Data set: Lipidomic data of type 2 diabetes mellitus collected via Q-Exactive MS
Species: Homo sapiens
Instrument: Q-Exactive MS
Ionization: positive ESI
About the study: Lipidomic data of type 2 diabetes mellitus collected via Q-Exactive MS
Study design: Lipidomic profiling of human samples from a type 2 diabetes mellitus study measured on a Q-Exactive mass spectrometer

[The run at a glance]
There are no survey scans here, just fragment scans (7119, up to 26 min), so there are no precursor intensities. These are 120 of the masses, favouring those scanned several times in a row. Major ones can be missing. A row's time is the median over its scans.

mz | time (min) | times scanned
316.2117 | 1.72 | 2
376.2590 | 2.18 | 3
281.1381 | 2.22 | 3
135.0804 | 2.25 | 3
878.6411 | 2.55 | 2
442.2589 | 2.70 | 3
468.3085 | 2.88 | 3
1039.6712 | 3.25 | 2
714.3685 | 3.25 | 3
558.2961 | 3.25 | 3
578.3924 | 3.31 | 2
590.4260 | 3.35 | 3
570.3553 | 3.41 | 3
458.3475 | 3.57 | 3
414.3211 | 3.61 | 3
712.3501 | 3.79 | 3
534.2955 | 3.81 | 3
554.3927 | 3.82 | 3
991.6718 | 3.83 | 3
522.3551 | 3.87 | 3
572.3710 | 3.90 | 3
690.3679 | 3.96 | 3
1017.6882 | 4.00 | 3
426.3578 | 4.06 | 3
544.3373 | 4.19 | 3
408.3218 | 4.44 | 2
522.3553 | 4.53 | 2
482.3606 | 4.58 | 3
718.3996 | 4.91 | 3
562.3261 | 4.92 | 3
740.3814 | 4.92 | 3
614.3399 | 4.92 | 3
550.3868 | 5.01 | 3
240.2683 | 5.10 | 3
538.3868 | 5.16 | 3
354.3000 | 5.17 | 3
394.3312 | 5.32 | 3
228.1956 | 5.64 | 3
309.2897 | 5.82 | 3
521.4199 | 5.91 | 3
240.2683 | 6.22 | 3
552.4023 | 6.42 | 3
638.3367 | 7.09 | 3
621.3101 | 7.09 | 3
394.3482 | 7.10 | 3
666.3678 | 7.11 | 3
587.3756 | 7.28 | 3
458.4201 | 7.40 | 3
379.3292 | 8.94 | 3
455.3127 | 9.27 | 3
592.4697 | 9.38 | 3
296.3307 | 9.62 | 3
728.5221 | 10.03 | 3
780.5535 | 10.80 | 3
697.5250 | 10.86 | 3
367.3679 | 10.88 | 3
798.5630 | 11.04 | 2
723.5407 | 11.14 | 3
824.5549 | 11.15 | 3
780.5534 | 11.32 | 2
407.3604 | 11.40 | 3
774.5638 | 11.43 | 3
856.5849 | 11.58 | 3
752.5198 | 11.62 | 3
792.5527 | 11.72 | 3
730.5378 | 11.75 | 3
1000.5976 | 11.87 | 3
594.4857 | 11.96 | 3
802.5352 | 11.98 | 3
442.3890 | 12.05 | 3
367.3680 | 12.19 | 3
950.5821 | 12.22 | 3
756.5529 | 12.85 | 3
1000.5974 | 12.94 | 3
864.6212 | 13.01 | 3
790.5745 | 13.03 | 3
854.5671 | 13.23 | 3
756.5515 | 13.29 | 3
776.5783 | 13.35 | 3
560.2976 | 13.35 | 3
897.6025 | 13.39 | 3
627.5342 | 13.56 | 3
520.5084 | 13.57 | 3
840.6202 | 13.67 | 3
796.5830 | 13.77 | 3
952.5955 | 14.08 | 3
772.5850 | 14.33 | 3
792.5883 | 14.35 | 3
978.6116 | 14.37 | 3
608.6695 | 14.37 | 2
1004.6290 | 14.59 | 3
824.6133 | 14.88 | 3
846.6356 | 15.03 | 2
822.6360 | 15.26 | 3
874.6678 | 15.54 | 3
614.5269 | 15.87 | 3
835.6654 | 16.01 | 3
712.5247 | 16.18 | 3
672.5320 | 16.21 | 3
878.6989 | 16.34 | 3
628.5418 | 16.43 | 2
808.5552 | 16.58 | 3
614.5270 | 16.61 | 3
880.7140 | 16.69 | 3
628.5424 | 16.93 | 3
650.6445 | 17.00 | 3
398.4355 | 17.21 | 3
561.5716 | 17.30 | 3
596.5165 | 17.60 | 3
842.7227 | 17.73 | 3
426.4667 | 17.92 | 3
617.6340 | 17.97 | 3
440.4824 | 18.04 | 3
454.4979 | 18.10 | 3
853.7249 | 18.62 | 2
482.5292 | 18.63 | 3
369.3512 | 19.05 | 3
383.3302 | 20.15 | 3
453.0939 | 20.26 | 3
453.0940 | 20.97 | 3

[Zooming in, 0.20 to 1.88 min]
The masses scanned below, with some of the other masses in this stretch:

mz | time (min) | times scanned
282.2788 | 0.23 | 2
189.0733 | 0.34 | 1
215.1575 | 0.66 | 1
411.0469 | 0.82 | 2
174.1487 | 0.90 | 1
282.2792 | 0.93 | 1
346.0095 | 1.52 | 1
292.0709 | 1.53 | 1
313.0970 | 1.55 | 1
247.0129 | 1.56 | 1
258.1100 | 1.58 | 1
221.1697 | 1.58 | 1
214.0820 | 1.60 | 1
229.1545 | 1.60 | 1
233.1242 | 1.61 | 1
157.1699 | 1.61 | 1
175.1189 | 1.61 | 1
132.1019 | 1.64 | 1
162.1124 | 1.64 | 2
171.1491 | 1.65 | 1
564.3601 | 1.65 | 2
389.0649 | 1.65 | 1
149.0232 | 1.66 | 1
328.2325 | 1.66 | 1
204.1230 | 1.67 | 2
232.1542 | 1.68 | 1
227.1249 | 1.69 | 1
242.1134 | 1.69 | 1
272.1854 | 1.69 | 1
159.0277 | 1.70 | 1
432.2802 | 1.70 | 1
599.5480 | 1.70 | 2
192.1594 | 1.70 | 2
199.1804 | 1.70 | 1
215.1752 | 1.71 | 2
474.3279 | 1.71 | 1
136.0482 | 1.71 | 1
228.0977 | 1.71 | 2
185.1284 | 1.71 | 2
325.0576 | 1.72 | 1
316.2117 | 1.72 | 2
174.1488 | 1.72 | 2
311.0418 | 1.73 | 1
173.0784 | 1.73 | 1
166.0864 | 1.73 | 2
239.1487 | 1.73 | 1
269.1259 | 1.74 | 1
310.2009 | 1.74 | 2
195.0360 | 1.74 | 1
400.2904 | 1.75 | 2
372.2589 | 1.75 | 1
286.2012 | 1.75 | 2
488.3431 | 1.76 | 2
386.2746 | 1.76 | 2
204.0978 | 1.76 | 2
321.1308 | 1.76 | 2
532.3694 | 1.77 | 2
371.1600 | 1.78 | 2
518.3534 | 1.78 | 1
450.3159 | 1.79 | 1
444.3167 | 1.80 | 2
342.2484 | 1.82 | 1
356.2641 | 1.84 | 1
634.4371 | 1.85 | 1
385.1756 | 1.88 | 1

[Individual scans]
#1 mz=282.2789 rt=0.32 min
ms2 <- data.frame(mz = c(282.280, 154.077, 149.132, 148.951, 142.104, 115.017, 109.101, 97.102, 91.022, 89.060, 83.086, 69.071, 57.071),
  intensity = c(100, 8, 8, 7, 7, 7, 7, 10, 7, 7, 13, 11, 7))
Ion formula C18H36NO+; adduct and structure open.
Peak formulas, by exact mass:
  282.280 C18H36NO+ (precursor)
  149.132 C11H17+
  109.101 C8H13+
  97.102 C7H13+
  83.086 C6H11+
  69.071 C5H9+
  57.071 C4H9+

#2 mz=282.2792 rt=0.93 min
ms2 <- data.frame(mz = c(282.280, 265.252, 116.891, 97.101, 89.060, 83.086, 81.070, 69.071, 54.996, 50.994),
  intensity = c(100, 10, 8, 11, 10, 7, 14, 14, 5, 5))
Ion formula C18H36NO+; adduct and structure open.
Peak formulas, by exact mass:
  282.280 C18H36NO+ (precursor)
  97.101 C7H13+
  83.086 C6H11+
  81.070 C6H9+
  69.071 C5H9+

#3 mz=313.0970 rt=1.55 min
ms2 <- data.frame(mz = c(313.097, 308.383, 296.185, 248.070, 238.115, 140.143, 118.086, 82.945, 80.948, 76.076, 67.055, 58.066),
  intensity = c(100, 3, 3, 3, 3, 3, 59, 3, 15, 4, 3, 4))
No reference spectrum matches. Formula candidates: C20H13N2O2+ 0.44. Low-mass fragments fit 118.086 C5H12NO2+, 76.076 C3H10NO+, 67.055 C5H7+, 58.066 C3H8N+.

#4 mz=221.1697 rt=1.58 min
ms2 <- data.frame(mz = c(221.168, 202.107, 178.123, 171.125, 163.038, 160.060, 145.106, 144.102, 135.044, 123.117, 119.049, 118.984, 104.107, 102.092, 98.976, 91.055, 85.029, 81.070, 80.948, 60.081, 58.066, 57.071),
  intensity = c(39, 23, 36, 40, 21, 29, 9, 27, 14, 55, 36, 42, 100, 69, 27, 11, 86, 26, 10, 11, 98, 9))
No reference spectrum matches. No formula scored well. Low-mass fragments fit 104.107 C5H14NO+, 102.092 C5H12NO+, 60.081 C3H10N+, 57.071 C4H9+.

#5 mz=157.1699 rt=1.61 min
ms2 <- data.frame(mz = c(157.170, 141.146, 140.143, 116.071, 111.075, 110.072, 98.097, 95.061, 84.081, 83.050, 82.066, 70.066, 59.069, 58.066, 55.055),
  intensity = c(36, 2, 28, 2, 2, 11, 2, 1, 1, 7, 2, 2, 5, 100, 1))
[M+H]+ of C9H20N2; best candidate, uncertain: 4-Amino-2,2,6,6-tetramethylpyridine, CC1(C)CC(N)CC(C)(C)N1.
Peak formulas, by exact mass:
  157.170 C9H21N2+ (precursor)
  140.143 C9H18N+ (loss of NH3)
  58.066 C3H8N+ (loss of C6H13N)
Ranked candidates for C9H20N2 [M+H]+:
  4-Amino-2,2,6,6-tetramethylpyridine, CC1(C)CC(N)CC(C)(C)N1 (0.52)
  not listed (0.48)

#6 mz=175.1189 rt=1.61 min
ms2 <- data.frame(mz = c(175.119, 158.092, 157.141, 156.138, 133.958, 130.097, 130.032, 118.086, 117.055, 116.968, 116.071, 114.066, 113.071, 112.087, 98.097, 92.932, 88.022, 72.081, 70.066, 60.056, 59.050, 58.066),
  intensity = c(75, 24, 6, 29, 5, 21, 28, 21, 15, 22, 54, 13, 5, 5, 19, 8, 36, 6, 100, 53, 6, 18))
[M+H]+ of C6H14N4O2; best candidate, uncertain: Arginine, NC(N)=NCCCC(N)C(=O)O. Likely class: Carboxylic acids and derivatives.
Peak formulas, by exact mass:
  175.119 C6H15N4O2+ (precursor)
  158.092 C6H12N3O2+ (loss of NH3)
  130.097 C5H12N3O+ (loss of CH3NO)
  118.086 C5H12NO2+ (loss of CH3N3)
  116.071 C5H10NO2+ (loss of CH5N3)
  114.066 C4H8N3O+ (loss of C2H7NO)
  113.071 C5H9N2O+ (loss of CH6N2O)
  112.087 C5H10N3+ (loss of CH5NO2)
  72.081 C4H10N+
  70.066 C4H8N+
  59.050 C3H7O+
  58.066 C3H8N+
Ranked candidates for C6H14N4O2 [M+H]+:
  Arginine, NC(N)=NCCCC(N)C(=O)O (0.66)
  not listed (0.34)

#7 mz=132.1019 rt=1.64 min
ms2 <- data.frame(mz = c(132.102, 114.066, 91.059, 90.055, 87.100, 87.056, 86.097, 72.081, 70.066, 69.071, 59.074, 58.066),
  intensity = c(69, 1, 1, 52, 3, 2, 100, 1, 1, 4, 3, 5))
[M+H]+ of C6H13NO2; a weak lead is Leucine, CC(C)CC(N)C(=O)O or something close to it. Likely class: Carboxylic acids and derivatives.
Peak formulas, by exact mass:
  132.102 C6H14NO2+ (precursor)
  90.055 C3H8NO2+ (loss of C3H6)
  86.097 C5H12N+ (loss of CH2O2)
  69.071 C5H9+ (loss of CH5NO2)
  58.066 C3H8N+ (loss of C3H6O2)

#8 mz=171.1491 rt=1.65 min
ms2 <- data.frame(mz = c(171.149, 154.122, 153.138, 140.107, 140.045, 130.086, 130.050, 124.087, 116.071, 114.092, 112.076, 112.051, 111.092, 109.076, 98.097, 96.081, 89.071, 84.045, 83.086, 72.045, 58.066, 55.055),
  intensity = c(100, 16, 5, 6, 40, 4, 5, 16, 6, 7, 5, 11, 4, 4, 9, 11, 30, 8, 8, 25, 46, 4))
Likely formula C9H18N2O ([M+H]+, ion C9H19N2O+).
Peak formulas, by exact mass:
  171.149 C9H19N2O+ (precursor)
  154.122 C9H16NO+ (loss of NH3)
  153.138 C9H17N2+ (loss of H2O)
  140.107 C8H14NO+ (loss of CH5N)
  114.092 C6H12NO+ (loss of C3H7N)
  112.076 C6H10NO+ (loss of C3H9N)
  111.092 C6H11N2+ (loss of C3H8O)
  109.076 C6H9N2+
  98.097 C6H12N+ (loss of C3H7NO)
  96.081 C6H10N+ (loss of C3H9NO)
  89.071 C3H9N2O+ (loss of C6H10)
  84.045 C4H6NO+ (loss of C5H13N)
  83.086 C6H11+ (loss of C3H8N2O)
  72.045 C3H6NO+ (loss of C6H13N)
  58.066 C3H8N+
  55.055 C4H7+
Ranked candidates for C9H18N2O [M+H]+:
  6-amino-N-cyclopropylhexanamide, NCCCCCC(=O)NC1CC1 (0.21)
  not listed (0.79)

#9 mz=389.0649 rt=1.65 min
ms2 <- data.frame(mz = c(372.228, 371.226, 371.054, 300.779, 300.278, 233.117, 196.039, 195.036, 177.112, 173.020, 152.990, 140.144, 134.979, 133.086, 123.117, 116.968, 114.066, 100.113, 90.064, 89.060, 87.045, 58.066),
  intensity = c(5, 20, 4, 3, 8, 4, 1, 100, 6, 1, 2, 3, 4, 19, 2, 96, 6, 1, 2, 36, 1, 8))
Possibly a dimer of the ion at 195.036. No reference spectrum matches. No formula scored well. Low-mass fragments fit 133.086 C6H13O3+, 114.066 C4H8N3O+, 89.060 C4H9O2+.

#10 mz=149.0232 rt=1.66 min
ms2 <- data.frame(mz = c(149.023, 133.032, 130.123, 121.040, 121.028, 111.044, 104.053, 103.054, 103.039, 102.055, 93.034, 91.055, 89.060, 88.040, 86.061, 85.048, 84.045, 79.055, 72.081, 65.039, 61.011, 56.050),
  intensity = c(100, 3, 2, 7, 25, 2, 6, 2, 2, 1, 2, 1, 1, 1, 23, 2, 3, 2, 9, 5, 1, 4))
Ion formula C8H5O3+; adduct and structure open.

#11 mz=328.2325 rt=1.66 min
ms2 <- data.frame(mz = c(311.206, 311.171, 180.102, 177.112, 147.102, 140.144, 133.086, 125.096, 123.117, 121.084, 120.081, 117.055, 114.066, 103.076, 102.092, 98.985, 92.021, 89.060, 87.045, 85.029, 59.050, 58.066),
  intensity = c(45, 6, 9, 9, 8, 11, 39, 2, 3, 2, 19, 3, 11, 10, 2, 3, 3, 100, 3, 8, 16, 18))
Likely formula C14H30O7 ([M+NH4]+, ion C14H34NO7+).
Peak formulas, by exact mass:
  180.102 C10H14NO2+
  177.112 C8H17O4+
  147.102 C7H15O3+
  133.086 C6H13O3+
  103.076 C5H11O2+
  89.060 C4H9O2+
  85.029 C4H5O2+
  59.050 C3H7O+
Ranked candidates for C14H30O7 [M+NH4]+:
  COCCOCCOCCOCCOCCOCCOC (0.10)
  not listed (0.90)

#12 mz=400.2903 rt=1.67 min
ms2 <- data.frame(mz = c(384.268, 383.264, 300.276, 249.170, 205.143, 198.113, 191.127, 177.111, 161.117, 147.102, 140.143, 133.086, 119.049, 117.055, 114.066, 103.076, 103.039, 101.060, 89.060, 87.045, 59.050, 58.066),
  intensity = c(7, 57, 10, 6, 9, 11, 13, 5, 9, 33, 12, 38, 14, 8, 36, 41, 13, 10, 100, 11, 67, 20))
Likely formula C18H38O8 ([M+NH4]+, ion C18H42NO8+). Likely class: Organooxygen compounds.
Peak formulas, by exact mass:
  383.264 C18H39O8+ (loss of NH3)
  198.113 C10H16NO3+
  191.127 C9H19O4+
  161.117 C8H17O3+
  147.102 C7H15O3+
  133.086 C6H13O3+
  119.049 C8H7O+
  117.055 C5H9O3+
  103.076 C5H11O2+
  103.039 C4H7O3+
  101.060 C5H9O2+
  89.060 C4H9O2+
  87.045 C4H7O2+
  59.050 C3H7O+

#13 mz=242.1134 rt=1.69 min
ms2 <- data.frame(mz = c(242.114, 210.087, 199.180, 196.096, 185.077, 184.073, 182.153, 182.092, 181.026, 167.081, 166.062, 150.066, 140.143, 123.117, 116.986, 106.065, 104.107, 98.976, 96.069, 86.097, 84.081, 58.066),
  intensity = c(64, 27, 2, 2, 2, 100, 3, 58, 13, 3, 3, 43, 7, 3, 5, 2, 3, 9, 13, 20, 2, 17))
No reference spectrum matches. No formula scored well. Mass differences fit CH4O to 210.087, C2H4O2 to 182.092. Low-mass fragments fit 150.066 C7H8N3O+, 86.097 C5H12N+.

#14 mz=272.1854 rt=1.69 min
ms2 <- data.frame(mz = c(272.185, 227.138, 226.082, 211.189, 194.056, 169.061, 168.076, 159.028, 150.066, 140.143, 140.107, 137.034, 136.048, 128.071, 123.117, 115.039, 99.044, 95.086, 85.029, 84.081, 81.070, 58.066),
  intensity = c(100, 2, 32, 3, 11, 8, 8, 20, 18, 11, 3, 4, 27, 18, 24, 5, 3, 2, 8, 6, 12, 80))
Likely formula C14H25NO4 ([M+H]+, ion C14H26NO4+). Likely class: Fatty Acyls.
Peak formulas, by exact mass:
  272.185 C14H26NO4+ (precursor)
  140.143 C9H18N+
  128.071 C6H10NO2+
  123.117 C9H15+
  115.039 C5H7O3+
  99.044 C5H7O2+
  85.029 C4H5O2+
  84.081 C5H10N+
  81.070 C6H9+
  58.066 C3H8N+
Ranked candidates for C14H25NO4 [M+H]+:
  CC1(C)CC(OC(=O)CCCC(=O)O)CC(C)(C)N1 (0.44)
  COC(=O)CCC(=O)OC1CC(C)(C)NC(C)(C)C1 (0.16)
  CC(CC(=O)OC1CC(C)(C)NC(C)(C)C1)C(=O)O (0.06)
  not listed (0.34)

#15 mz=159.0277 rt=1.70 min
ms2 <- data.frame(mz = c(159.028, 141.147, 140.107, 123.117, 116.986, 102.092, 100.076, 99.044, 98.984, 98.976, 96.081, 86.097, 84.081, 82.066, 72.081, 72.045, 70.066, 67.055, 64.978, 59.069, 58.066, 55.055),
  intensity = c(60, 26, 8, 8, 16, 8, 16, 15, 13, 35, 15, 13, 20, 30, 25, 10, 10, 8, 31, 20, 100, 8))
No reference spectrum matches. No formula scored well. Low-mass fragments fit 99.044 C5H7O2+, 55.055 C4H7+.

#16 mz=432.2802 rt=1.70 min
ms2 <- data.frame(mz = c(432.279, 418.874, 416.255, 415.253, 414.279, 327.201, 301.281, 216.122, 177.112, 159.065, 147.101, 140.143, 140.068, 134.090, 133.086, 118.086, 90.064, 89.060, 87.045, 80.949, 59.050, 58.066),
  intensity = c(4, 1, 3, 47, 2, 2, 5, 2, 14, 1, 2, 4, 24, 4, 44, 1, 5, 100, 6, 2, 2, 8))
[M+NH4]+ of C18H38O10; best candidate, uncertain: Nonaethylene glycol, OCCOCCOCCOCCOCCOCCOCCOCCOCCO. Likely class: Organooxygen compounds.
Peak formulas, by exact mass:
  432.279 C18H42NO10+ (precursor)
  177.112 C8H17O4+
  133.086 C6H13O3+
  89.060 C4H9O2+
  87.045 C4H7O2+
Ranked candidates for C18H38O10 [M+NH4]+:
  Nonaethylene glycol, OCCOCCOCCOCCOCCOCCOCCOCCOCCO (0.67)
  not listed (0.33)

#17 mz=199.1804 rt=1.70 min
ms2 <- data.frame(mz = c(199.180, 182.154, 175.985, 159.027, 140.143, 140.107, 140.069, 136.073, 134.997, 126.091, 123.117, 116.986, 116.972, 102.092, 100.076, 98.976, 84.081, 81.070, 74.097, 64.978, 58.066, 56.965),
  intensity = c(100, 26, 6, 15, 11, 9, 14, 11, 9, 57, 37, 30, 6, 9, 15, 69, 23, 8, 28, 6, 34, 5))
Likely formula C11H22N2O ([M+H]+, ion C11H23N2O+).
Peak formulas, by exact mass:
  199.180 C11H23N2O+ (precursor)
  182.154 C11H20NO+ (loss of NH3)
  140.143 C9H18N+ (loss of C2H5NO)
  140.107 C8H14NO+ (loss of C3H9N)
  126.091 C7H12NO+ (loss of C4H11N)
  123.117 C9H15+ (loss of C2H8N2O)
  102.092 C5H12NO+ (loss of C6H11N)
  100.076 C5H10NO+ (loss of C6H13N)
  84.081 C5H10N+
  81.070 C6H9+
  74.097 C4H12N+
  58.066 C3H8N+
Ranked candidates for C11H22N2O [M+H]+:
  N-(2,2,6,6-tetramethylpiperidin-4-yl)acetamide, CC(=O)NC1CC(C)(C)NC(C)(C)C1 (0.41)
  not listed (0.59)

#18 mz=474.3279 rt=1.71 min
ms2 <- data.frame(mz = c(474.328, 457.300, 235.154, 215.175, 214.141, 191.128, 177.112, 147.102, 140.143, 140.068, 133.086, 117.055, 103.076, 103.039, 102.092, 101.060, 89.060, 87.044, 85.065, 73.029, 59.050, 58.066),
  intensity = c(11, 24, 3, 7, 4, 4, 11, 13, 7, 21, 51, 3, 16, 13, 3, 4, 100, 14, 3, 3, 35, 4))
Likely formula C21H44O10 ([M+NH4]+, ion C21H48NO10+). Likely class: Organooxygen compounds.
Peak formulas, by exact mass:
  474.328 C21H48NO10+ (precursor)
  177.112 C8H17O4+
  147.102 C7H15O3+
  133.086 C6H13O3+
  103.076 C5H11O2+
  103.039 C4H7O3+
  89.060 C4H9O2+
  87.044 C4H7O2+
  59.050 C3H7O+

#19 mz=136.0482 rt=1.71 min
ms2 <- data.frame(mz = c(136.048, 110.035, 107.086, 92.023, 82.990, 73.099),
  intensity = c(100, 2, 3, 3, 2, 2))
Best ion formula, uncertain: C4H7N3NaO+.

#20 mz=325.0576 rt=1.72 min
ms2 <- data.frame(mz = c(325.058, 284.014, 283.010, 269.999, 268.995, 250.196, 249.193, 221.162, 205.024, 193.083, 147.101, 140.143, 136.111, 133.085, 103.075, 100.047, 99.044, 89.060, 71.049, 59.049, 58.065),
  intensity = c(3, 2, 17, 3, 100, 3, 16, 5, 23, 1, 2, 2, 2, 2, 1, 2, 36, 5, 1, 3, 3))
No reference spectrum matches. No formula scored well. Mass differences fit C3H6 to 283.010. Low-mass fragments fit 99.044 C5H7O2+, 89.060 C4H9O2+.

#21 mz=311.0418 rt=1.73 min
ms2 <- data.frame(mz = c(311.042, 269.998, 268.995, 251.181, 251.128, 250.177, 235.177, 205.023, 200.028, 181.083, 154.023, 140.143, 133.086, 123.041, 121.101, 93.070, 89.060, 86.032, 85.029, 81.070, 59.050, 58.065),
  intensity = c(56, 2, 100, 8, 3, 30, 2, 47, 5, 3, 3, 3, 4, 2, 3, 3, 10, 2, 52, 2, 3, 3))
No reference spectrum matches. No formula scored well. Low-mass fragments fit 89.060 C4H9O2+, 85.029 C4H5O2+.

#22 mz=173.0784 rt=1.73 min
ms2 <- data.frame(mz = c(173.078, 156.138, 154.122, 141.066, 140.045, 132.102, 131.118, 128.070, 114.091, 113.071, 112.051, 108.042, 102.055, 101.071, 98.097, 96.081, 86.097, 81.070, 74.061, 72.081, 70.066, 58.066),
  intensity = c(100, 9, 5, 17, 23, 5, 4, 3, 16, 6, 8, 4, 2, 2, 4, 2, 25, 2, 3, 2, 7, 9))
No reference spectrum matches. No formula scored well. Low-mass fragments fit 141.066 C6H9N2O2+, 128.070 C6H10NO2+, 113.071 C5H9N2O+, 112.051 C4H6N3O+, 102.055 C4H8NO2+, 101.071 C4H9N2O+, 96.081 C6H10N+.

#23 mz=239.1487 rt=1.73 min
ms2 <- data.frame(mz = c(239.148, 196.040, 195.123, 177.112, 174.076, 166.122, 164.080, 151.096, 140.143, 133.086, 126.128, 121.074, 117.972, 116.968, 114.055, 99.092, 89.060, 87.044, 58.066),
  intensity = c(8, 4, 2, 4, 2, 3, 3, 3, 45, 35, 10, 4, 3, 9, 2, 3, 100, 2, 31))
[M+H]+ of C10H22O6; a weak lead is pentaethylene glycol, OCCOCCOCCOCCOCCO or something close to it.
Peak formulas, by exact mass:
  239.148 C10H23O6+ (precursor)
  177.112 C8H17O4+ (loss of C2H6O2)
  133.086 C6H13O3+
  89.060 C4H9O2+
Ranked candidates for C10H22O6 [M+H]+:
  pentaethylene glycol, OCCOCCOCCOCCOCCO (0.44)
  not listed (0.56)

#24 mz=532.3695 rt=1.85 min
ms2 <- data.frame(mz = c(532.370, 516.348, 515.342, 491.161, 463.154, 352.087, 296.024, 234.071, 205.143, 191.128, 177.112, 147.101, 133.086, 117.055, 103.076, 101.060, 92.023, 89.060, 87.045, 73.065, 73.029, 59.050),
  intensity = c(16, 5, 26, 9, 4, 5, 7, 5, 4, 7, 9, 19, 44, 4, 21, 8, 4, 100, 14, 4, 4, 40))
Likely formula C24H50O11 ([M+NH4]+, ion C24H54NO11+). Likely class: Organooxygen compounds.
Peak formulas, by exact mass:
  532.370 C24H54NO11+ (precursor)
  205.143 C10H21O4+
  191.128 C9H19O4+
  177.112 C8H17O4+
  147.101 C7H15O3+
  133.086 C6H13O3+
  103.076 C5H11O2+
  101.060 C5H9O2+
  89.060 C4H9O2+
  87.045 C4H7O2+
  73.065 C4H9O+
  73.029 C3H5O2+
  59.050 C3H7O+
Ranked candidates for C24H50O11 [M+NH4]+:
  COCCOCCOCCOCCOCCOCCOCCOCCOCCOCCOC(C)C (0.11)
  not listed (0.89)

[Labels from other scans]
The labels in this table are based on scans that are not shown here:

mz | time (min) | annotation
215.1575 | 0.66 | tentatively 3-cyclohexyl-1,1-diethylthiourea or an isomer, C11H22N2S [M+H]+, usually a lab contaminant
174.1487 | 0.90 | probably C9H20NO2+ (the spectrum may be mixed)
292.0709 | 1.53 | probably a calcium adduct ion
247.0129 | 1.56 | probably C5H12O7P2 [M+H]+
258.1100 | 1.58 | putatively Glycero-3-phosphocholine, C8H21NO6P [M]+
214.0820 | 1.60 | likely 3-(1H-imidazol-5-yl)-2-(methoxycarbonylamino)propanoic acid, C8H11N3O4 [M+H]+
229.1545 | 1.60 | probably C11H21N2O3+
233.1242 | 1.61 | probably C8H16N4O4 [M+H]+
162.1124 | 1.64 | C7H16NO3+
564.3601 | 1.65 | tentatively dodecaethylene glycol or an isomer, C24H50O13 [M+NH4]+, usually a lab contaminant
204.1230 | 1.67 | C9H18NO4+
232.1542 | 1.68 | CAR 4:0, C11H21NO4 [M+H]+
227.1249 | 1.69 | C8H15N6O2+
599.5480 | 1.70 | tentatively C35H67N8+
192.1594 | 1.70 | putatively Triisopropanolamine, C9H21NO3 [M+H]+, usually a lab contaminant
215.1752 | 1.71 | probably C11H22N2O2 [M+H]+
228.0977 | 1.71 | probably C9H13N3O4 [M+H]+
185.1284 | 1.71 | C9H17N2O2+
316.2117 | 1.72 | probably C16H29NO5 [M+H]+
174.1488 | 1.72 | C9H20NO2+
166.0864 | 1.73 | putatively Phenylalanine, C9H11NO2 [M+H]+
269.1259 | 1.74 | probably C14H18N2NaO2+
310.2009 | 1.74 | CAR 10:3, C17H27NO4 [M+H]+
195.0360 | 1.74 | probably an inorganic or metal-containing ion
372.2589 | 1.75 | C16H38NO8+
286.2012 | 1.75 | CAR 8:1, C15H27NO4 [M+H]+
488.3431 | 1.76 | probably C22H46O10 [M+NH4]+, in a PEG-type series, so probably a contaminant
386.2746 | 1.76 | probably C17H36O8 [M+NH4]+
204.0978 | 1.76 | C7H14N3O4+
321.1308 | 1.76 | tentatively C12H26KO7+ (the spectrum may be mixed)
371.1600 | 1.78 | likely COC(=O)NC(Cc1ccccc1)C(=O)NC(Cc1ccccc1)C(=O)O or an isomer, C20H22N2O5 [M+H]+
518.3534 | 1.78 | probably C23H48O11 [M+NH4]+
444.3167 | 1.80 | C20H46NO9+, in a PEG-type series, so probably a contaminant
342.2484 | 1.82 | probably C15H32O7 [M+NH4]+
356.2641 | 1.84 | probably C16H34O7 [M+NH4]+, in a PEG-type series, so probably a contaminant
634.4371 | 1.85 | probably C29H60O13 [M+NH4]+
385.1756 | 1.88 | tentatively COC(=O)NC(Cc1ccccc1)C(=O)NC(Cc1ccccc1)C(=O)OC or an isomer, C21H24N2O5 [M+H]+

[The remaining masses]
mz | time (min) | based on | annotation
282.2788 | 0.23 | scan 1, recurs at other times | C18H36NO+ (perhaps background, or a peak's tail)
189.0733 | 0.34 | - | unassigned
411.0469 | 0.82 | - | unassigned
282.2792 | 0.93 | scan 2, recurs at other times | C18H36NO+ (perhaps background, or a peak's tail)
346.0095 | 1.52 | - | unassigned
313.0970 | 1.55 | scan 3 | unassigned
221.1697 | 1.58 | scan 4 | unassigned
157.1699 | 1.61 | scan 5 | tentatively 4-Amino-2,2,6,6-tetramethylpyridine, C9H20N2 [M+H]+, usually a lab contaminant
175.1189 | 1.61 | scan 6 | tentatively Arginine, C6H14N4O2 [M+H]+
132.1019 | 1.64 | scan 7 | tentatively Leucine or an isomer, C6H13NO2 [M+H]+
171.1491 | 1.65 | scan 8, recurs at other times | probably C9H18N2O [M+H]+ (perhaps background, or a peak's tail)
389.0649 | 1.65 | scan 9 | unassigned
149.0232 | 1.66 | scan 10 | probably C8H5O3+
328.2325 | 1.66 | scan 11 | probably C14H30O7 [M+NH4]+
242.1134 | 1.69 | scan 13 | unassigned
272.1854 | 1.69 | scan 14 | probably C14H25NO4 [M+H]+
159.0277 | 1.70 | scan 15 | unassigned
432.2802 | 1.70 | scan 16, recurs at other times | tentatively Nonaethylene glycol, C18H38O10 [M+NH4]+, usually a lab contaminant (perhaps background, or a peak's tail)
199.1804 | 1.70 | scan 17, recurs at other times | probably C11H22N2O [M+H]+ (perhaps background, or a peak's tail)
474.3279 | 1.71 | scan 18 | probably C21H44O10 [M+NH4]+
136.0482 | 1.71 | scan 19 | tentatively C4H7N3NaO+
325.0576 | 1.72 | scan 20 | unassigned
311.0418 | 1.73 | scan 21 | unassigned
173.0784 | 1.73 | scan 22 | unassigned
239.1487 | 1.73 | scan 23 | tentatively pentaethylene glycol or an isomer, C10H22O6 [M+H]+, usually a lab contaminant
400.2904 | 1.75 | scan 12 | probably C18H38O8 [M+NH4]+, in a PEG-type series, so probably a contaminant
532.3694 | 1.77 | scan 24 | probably C24H50O11 [M+NH4]+, in a PEG-type series, so probably a contaminant
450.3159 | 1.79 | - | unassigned